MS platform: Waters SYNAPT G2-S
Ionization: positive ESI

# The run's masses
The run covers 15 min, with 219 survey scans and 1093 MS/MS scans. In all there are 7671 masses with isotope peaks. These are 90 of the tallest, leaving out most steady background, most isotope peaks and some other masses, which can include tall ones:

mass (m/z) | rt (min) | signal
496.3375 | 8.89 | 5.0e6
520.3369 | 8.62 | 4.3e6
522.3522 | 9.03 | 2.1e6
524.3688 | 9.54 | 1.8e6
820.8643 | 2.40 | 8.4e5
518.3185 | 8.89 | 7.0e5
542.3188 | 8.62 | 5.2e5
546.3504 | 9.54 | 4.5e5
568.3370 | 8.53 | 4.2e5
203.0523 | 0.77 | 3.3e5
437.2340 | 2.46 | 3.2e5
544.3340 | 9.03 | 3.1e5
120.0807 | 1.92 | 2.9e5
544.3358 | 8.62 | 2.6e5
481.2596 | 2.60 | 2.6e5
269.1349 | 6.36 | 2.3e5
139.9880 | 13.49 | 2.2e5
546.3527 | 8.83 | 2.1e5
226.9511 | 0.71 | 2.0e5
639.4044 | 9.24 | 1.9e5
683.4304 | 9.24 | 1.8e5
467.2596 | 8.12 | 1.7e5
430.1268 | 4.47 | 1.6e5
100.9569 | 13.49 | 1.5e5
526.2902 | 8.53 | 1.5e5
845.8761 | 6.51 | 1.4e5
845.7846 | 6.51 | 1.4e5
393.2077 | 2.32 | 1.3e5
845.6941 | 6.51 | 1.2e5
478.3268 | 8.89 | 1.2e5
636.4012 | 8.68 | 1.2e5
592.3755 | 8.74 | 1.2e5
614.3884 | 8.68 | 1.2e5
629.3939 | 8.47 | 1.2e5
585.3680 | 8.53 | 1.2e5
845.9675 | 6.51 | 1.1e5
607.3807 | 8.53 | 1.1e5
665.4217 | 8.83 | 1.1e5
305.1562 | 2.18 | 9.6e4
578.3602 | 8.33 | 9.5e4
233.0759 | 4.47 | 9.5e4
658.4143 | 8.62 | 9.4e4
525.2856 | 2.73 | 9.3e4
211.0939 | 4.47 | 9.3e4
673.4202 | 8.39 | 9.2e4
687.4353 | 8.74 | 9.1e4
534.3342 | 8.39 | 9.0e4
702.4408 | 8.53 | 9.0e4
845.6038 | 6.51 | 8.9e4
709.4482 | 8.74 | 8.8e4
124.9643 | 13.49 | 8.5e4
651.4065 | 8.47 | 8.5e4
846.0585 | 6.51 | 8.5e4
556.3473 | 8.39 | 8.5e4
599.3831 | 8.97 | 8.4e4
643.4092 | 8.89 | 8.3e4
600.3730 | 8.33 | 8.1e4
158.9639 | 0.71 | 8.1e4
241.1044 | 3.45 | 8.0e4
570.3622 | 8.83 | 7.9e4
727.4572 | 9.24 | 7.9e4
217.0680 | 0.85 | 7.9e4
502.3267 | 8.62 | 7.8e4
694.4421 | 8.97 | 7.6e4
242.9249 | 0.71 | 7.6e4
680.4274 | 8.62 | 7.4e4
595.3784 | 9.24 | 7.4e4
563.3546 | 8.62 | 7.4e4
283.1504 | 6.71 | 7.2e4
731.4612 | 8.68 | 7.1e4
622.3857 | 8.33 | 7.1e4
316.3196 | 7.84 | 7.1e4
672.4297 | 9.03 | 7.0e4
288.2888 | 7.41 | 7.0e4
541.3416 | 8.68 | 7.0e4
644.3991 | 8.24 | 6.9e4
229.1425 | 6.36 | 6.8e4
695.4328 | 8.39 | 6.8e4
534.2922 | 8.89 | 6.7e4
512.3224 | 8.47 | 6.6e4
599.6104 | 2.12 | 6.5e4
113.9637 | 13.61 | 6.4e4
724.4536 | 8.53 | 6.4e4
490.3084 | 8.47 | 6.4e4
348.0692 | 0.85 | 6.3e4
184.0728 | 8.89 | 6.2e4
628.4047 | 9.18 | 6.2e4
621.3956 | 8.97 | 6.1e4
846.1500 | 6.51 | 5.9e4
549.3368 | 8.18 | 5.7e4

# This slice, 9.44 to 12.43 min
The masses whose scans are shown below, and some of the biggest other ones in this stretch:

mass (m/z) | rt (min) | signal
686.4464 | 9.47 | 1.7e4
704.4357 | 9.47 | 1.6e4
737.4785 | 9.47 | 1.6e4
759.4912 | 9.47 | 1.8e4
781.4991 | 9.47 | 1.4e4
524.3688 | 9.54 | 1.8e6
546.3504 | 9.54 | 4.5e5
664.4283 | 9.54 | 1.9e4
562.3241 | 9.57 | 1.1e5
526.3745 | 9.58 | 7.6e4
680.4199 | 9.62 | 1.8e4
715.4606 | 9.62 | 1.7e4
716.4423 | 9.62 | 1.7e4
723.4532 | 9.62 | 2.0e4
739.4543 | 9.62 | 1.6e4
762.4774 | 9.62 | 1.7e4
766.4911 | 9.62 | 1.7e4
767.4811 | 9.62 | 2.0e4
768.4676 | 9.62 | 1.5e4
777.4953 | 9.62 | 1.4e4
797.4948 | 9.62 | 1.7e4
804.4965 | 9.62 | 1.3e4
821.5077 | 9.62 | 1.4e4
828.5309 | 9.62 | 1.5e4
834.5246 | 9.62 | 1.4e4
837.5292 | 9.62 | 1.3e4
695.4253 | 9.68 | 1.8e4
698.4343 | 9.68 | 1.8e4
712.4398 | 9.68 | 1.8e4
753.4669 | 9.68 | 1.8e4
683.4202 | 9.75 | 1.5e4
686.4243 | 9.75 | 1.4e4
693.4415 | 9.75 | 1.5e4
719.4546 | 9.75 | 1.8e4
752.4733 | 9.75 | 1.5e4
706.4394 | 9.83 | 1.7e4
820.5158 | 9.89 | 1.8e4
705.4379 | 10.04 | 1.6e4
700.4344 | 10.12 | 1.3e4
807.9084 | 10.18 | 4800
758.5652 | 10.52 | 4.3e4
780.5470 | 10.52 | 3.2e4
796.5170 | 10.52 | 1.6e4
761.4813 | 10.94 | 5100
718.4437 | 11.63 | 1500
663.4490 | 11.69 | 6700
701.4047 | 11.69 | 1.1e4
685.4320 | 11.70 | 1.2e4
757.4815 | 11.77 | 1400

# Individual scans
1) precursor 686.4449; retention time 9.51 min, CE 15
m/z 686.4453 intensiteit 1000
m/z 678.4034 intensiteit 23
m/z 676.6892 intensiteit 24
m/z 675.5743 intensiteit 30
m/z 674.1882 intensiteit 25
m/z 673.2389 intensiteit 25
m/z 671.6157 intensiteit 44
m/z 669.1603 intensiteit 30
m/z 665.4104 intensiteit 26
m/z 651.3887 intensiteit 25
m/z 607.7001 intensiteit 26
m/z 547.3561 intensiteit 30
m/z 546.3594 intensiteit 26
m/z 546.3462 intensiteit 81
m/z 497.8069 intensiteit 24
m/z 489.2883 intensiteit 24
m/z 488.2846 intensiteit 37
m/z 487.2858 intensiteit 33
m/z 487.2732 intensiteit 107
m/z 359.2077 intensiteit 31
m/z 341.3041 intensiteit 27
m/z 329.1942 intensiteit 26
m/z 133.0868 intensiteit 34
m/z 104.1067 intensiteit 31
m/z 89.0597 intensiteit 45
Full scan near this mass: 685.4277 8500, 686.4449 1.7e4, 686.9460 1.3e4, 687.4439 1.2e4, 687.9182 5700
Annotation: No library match. No confident formula. The spectrum may be mixed.

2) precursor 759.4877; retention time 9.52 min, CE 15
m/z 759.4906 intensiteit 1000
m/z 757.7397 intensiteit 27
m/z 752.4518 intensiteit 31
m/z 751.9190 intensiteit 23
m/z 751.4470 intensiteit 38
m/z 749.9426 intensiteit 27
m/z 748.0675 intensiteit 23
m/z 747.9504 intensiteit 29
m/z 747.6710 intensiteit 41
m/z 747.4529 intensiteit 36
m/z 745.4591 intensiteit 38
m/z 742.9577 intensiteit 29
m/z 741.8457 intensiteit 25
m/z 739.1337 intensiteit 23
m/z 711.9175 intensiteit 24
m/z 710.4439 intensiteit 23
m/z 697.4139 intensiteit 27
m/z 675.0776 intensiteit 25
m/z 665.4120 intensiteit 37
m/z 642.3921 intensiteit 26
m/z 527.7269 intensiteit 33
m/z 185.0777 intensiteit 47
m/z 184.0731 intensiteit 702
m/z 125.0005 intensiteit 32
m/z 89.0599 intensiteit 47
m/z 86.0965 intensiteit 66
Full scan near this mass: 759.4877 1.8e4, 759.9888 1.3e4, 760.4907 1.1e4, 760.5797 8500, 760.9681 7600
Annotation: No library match. No confident formula. The spectrum may be mixed.

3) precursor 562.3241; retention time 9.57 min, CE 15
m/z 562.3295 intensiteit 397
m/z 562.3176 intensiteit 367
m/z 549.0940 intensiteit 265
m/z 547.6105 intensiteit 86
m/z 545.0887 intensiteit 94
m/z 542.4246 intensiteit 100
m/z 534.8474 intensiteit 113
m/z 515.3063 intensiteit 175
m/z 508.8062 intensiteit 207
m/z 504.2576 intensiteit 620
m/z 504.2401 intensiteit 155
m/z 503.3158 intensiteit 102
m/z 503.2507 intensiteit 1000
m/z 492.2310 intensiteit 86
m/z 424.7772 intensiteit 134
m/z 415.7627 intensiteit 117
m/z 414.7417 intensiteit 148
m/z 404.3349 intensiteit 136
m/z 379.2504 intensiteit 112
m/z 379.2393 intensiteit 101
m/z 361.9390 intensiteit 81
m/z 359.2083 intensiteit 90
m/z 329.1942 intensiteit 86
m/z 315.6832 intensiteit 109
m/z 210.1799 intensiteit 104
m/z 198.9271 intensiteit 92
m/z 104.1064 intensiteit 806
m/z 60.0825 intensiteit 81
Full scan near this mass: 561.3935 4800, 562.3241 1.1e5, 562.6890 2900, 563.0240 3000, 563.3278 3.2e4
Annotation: Best ion formula, uncertain: C26H54KNO7P+. This scan alone may not settle the call.

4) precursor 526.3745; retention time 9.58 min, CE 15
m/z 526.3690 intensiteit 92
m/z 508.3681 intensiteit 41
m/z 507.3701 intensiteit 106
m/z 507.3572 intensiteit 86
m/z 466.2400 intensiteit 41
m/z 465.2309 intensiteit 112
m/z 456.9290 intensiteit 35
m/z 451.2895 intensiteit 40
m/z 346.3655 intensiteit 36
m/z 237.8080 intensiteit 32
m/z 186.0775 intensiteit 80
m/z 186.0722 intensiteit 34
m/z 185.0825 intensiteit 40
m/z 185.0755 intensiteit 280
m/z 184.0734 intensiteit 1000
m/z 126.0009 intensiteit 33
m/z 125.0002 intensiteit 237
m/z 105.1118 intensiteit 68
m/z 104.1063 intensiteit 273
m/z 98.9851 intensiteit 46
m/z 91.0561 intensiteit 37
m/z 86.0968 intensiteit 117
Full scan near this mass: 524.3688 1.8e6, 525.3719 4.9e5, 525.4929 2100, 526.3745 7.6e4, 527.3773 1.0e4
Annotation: Best ion formula, uncertain: C26H55NO7P+. What was isolated is the M+2 isotope of that ion. (p = 0.75)

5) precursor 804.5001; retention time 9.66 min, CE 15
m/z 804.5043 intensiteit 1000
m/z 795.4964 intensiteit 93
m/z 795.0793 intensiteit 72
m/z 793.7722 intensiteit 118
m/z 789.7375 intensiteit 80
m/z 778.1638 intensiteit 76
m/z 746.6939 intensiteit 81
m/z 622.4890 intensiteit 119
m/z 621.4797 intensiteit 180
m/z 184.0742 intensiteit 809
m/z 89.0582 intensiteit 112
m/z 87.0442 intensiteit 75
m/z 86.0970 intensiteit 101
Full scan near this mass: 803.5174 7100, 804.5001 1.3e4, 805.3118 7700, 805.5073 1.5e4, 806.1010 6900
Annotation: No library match. No confident formula. The spectrum may be mixed.

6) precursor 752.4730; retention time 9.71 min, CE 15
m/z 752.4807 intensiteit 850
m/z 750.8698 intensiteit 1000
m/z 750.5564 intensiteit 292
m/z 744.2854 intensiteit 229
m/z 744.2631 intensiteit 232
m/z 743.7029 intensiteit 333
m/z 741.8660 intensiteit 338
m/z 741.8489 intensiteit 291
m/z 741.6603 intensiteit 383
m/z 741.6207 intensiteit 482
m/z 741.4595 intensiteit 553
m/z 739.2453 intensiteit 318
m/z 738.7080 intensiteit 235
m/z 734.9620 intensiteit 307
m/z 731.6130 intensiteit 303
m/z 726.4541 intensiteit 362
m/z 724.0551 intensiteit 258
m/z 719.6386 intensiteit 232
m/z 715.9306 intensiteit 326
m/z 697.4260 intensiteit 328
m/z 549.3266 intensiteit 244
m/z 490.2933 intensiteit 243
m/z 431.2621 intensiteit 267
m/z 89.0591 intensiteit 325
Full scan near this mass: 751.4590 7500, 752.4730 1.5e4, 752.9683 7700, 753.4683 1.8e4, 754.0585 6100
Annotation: Likely multiply charged ion. Another ion of the same compound would help confirm this. (p = 0.90) The spectrum may be mixed.

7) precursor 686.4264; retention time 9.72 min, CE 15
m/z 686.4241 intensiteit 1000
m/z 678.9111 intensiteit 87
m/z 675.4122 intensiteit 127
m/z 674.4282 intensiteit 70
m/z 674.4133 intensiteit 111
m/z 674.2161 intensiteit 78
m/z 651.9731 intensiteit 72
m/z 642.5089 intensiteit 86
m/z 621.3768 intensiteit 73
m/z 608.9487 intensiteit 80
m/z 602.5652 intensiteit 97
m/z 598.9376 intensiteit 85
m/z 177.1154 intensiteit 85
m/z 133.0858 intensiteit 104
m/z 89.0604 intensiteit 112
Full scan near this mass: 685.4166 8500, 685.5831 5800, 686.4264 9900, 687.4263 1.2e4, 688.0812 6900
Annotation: Likely multiply charged ion. Another ion of the same compound would help confirm this. (p = 0.90) The spectrum may be mixed.

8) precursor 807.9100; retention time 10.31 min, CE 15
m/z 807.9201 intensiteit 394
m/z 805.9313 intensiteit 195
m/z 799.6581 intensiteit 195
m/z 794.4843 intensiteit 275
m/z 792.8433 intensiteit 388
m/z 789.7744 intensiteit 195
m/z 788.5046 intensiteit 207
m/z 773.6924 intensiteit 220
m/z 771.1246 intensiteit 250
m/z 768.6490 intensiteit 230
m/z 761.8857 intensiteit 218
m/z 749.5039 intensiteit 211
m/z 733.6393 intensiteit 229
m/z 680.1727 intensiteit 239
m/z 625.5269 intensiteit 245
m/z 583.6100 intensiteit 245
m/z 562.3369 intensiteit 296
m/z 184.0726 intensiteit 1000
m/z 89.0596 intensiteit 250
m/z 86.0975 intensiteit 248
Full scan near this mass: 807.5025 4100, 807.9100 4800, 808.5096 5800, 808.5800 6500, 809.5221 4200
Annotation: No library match. No confident formula. The spectrum may be mixed.

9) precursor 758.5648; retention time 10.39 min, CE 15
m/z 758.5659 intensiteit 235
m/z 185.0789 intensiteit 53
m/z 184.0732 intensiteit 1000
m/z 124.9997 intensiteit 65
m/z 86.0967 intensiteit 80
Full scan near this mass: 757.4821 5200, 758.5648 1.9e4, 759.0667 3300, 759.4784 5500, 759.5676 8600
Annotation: Lipid PC 34:2 (C42H80NO8P, [M+H]+); chains and positions are not fixed. This scan alone may not settle the call. (p = 0.92) The spectrum may be mixed.
Peak formulas, by exact mass: 758.5659 = precursor | 184.0732 = C5H15NO4P+ | 124.9997 = C2H6O4P+ | 86.0967 = C5H12N+

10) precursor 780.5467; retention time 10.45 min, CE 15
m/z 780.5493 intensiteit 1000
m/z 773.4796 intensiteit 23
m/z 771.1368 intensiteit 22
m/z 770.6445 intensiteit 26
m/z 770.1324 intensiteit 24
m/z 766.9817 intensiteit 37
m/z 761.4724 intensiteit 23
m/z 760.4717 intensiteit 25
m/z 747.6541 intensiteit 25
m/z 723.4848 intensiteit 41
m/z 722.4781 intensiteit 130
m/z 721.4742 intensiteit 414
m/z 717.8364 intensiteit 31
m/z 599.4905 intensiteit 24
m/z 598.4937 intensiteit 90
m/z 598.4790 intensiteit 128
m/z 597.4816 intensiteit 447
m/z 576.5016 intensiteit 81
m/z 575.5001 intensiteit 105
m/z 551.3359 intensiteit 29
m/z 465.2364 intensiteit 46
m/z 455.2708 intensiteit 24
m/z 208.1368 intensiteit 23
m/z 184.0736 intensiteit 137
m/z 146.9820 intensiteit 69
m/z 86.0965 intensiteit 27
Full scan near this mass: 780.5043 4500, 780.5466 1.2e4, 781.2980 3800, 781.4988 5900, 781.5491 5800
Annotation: Elutes with scan 9, and together they fit one molecule, C42H80NO8P, as [M+H]+ there and [M+Na]+ here. Tentatively the lipid PC 34:2 (C42H80NO8P, [M+Na]+). (p = 0.58) The spectrum may be mixed.
Peak formulas, by exact mass: 780.5493 = precursor | 721.4742 = C39H71NaO8P+ (C3H9N lost) | 576.5016 = C36H66NO4+ | 465.2364 = C23H39NaO6P+ | 146.9820 = C2H5NaO4P+ | 86.0965 = C5H12N+

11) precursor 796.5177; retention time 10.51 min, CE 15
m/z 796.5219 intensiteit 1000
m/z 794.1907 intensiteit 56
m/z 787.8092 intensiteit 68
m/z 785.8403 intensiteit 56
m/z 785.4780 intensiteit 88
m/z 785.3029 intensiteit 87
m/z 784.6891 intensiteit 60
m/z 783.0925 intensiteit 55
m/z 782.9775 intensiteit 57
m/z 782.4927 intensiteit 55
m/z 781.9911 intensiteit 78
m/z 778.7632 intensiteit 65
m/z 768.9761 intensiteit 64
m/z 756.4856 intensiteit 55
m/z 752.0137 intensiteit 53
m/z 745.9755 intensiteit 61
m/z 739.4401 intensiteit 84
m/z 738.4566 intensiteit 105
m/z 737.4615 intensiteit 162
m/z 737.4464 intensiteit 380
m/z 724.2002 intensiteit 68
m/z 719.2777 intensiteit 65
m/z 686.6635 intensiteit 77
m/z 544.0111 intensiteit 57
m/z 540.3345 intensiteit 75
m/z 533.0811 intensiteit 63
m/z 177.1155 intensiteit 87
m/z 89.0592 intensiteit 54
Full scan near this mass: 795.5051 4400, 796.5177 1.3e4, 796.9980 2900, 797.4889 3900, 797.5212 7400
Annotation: Comes out with scan 9, and together they fit one molecule, C42H80NO8P, as [M+H]+ there and [M+K]+ here. The ion is then C42H80KNO8P+.

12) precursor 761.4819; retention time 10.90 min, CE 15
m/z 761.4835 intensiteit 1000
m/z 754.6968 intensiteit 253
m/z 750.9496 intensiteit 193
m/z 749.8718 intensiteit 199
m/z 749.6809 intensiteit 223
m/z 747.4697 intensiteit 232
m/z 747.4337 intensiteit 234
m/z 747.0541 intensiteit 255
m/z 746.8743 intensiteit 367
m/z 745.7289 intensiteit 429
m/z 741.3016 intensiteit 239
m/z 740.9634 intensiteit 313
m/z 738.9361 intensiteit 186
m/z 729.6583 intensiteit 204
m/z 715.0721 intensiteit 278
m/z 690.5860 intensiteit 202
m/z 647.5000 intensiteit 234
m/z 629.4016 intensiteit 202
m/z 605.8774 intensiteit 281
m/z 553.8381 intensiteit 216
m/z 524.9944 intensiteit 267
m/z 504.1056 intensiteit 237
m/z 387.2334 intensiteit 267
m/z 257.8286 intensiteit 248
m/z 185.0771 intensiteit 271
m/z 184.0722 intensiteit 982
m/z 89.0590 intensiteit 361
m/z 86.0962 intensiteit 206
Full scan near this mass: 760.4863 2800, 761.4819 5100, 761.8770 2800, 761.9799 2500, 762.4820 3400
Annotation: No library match. No confident formula. The spectrum may be mixed.

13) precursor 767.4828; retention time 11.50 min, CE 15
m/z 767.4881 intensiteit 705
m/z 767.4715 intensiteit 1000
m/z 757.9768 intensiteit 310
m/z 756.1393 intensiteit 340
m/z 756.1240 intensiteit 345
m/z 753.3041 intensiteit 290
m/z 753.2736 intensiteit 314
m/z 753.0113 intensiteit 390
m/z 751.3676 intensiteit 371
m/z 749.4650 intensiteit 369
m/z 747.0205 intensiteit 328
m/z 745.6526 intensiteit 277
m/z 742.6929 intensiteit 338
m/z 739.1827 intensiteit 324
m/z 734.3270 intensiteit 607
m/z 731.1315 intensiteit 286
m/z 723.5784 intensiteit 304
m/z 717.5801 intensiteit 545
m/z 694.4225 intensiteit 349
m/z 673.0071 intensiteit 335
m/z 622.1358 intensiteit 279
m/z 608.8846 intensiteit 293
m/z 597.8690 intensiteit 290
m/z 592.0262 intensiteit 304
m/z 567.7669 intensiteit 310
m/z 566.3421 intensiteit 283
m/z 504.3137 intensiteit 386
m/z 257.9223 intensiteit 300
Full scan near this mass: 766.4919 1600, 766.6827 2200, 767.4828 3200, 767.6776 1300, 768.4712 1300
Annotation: Best ion formula, uncertain: C42H72O10P+. Another ion of the same compound would help confirm this. The spectrum may be mixed.

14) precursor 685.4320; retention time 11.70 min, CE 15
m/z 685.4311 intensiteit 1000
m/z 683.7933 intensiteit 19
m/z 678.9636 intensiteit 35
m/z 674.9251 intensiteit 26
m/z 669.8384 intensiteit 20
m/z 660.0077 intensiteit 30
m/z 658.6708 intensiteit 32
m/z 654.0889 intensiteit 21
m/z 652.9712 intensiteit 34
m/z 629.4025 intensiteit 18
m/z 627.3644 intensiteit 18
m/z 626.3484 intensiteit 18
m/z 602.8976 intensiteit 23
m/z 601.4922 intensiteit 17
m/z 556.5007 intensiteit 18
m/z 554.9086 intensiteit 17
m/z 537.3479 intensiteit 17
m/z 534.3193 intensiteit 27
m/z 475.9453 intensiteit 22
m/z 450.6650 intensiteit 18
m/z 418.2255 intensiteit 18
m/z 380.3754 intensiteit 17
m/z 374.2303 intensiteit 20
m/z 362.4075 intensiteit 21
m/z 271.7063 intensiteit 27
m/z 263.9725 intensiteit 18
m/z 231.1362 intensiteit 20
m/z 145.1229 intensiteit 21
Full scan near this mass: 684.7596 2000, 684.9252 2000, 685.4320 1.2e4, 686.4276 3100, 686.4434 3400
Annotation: Composition C42H63NaO4P+; not identified further. Another ion of the same compound would help confirm this. The spectrum may be mixed.

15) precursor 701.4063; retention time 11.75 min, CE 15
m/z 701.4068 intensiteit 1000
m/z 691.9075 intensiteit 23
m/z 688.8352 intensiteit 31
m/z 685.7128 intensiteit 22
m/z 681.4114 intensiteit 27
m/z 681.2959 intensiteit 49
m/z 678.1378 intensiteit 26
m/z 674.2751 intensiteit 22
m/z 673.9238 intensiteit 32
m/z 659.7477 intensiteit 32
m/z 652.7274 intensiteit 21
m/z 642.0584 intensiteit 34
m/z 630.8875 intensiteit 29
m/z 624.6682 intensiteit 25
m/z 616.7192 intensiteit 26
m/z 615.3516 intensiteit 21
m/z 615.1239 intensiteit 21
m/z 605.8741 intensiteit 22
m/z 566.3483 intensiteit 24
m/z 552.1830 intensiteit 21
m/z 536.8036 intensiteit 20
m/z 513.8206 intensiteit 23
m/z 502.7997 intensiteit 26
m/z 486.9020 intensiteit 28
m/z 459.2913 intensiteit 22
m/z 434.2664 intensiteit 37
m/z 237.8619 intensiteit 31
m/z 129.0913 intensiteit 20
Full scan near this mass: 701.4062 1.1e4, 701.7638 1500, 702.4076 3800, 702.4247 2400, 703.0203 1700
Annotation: Best ion formula, uncertain: C42H63KO4P+. Another ion of the same compound would help confirm this. The spectrum may be mixed.

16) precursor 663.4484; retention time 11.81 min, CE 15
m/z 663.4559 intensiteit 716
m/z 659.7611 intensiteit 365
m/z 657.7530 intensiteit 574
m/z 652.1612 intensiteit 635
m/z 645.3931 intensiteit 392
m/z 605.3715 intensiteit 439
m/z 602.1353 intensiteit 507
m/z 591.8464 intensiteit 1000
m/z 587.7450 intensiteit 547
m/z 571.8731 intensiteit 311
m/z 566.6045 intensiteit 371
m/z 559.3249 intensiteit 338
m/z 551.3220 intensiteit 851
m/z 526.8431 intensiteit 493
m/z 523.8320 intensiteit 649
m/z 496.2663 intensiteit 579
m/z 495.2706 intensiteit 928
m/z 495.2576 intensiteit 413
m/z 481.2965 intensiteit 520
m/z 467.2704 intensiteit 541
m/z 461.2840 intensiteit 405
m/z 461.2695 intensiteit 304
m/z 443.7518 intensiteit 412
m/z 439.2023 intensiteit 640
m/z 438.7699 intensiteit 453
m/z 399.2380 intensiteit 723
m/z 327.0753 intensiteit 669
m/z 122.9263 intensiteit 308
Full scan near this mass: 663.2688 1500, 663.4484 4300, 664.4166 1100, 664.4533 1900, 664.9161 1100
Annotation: Composition C42H64O4P+; not identified further. This scan alone may not settle the call. Some main peaks are unassigned, so the spectrum may be mixed. The spectrum may be mixed.

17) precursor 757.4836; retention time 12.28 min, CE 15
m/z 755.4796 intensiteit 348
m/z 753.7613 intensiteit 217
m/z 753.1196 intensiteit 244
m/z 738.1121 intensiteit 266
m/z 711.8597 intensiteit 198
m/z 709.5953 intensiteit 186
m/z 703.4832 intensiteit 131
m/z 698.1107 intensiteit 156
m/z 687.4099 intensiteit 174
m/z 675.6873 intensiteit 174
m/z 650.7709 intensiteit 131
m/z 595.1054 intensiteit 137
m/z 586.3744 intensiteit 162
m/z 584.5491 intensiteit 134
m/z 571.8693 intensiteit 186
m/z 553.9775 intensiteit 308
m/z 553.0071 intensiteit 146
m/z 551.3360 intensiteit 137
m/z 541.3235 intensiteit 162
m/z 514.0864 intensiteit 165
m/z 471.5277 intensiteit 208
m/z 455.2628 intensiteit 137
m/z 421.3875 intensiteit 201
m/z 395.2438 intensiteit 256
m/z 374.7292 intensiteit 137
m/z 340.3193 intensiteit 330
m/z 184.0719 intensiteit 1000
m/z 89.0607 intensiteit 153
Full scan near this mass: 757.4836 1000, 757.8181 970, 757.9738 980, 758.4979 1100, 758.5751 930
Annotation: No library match. No confident formula. The spectrum may be mixed.

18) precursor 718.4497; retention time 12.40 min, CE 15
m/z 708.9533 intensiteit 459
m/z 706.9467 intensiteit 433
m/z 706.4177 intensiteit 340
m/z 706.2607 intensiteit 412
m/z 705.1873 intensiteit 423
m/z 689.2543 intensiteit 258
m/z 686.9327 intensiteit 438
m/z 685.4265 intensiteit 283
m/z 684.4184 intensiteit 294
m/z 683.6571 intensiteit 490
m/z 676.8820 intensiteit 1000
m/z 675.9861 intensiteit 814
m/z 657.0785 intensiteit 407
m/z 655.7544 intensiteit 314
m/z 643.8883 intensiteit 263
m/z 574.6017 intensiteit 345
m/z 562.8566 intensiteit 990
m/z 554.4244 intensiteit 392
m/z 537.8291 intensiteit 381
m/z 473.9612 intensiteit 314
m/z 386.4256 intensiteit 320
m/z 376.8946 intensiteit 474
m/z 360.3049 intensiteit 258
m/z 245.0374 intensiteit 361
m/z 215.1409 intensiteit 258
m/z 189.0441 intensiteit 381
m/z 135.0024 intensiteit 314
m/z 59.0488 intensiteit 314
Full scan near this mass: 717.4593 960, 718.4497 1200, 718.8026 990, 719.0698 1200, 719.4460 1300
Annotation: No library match. No confident formula. The spectrum may be mixed.

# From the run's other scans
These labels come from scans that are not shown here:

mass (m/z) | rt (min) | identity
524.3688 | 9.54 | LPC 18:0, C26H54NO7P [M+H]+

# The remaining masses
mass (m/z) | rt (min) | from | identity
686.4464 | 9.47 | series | likely a PEG-type polymer or detergent, in a series with steps of C2H4O
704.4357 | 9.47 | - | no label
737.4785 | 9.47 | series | likely a PEG-type polymer or detergent, in a series with steps of C2H4O
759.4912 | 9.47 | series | likely a PEG-type polymer or detergent, in a series with steps of C2H4O
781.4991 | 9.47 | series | likely a PEG-type polymer or detergent, in a series with steps of C2H4O
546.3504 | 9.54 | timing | probably [M+Na]+ of the molecule that gives 524.3688 (LPC 18:0)
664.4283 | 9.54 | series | likely a PEG-type polymer or detergent, in a series with steps of C2H4O
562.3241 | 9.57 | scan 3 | tentatively C26H54KNO7P+
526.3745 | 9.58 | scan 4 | perhaps an isotope peak of C26H55NO7P+
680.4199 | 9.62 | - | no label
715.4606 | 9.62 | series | likely a PEG-type polymer or detergent, in a series with steps of C2H4O
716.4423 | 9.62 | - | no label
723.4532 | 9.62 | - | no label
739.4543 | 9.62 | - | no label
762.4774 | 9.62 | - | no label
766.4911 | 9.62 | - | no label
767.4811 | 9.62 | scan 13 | tentatively C42H72O10P+ (the spectrum may be mixed)
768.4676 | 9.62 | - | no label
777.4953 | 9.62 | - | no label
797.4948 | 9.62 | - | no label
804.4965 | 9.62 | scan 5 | no label
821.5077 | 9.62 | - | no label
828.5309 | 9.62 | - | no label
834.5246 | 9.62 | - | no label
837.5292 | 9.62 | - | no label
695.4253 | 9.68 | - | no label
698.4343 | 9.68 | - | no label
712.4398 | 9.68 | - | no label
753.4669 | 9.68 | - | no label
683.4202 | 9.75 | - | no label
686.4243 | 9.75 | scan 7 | probably a multiply charged ion
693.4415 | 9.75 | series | likely a PEG-type polymer or detergent, in a series with steps of C2H4O
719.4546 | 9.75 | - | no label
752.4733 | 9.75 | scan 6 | probably a multiply charged ion
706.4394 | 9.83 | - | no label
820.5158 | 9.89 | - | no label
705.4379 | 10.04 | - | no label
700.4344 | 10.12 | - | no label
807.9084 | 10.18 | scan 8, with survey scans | probably an isotope peak of 805.9031
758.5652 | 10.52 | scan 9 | likely PC 34:2, C42H80NO8P [M+H]+ (the spectrum may be mixed)
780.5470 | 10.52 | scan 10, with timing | probably [M+Na]+ of the molecule that gives 758.5652 (likely PC 34:2)
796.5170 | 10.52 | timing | probably [M+K]+ of the molecule that gives 758.5652 (likely PC 34:2)
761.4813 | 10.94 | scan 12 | no label
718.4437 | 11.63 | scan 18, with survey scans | probably an isotope peak of 717.4336
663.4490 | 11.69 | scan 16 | probably C42H64O4P+ (the spectrum may be mixed)
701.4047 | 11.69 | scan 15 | tentatively C42H63KO4P+ (the spectrum may be mixed)
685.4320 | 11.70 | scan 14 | probably C42H63NaO4P+ (the spectrum may be mixed)
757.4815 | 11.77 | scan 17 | no label

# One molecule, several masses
- At 9.54 min, 2 masses probably come from one molecule, LPC 18:0 (C26H54NO7P): 524.3688 [M+H]+ and 546.3504 [M+Na]+.
- At 10.52 min, 3 masses probably come from one molecule, likely PC 34:2 (C42H80NO8P): 758.5652 [M+H]+, 780.5470 [M+Na]+ and 796.5170 [M+K]+.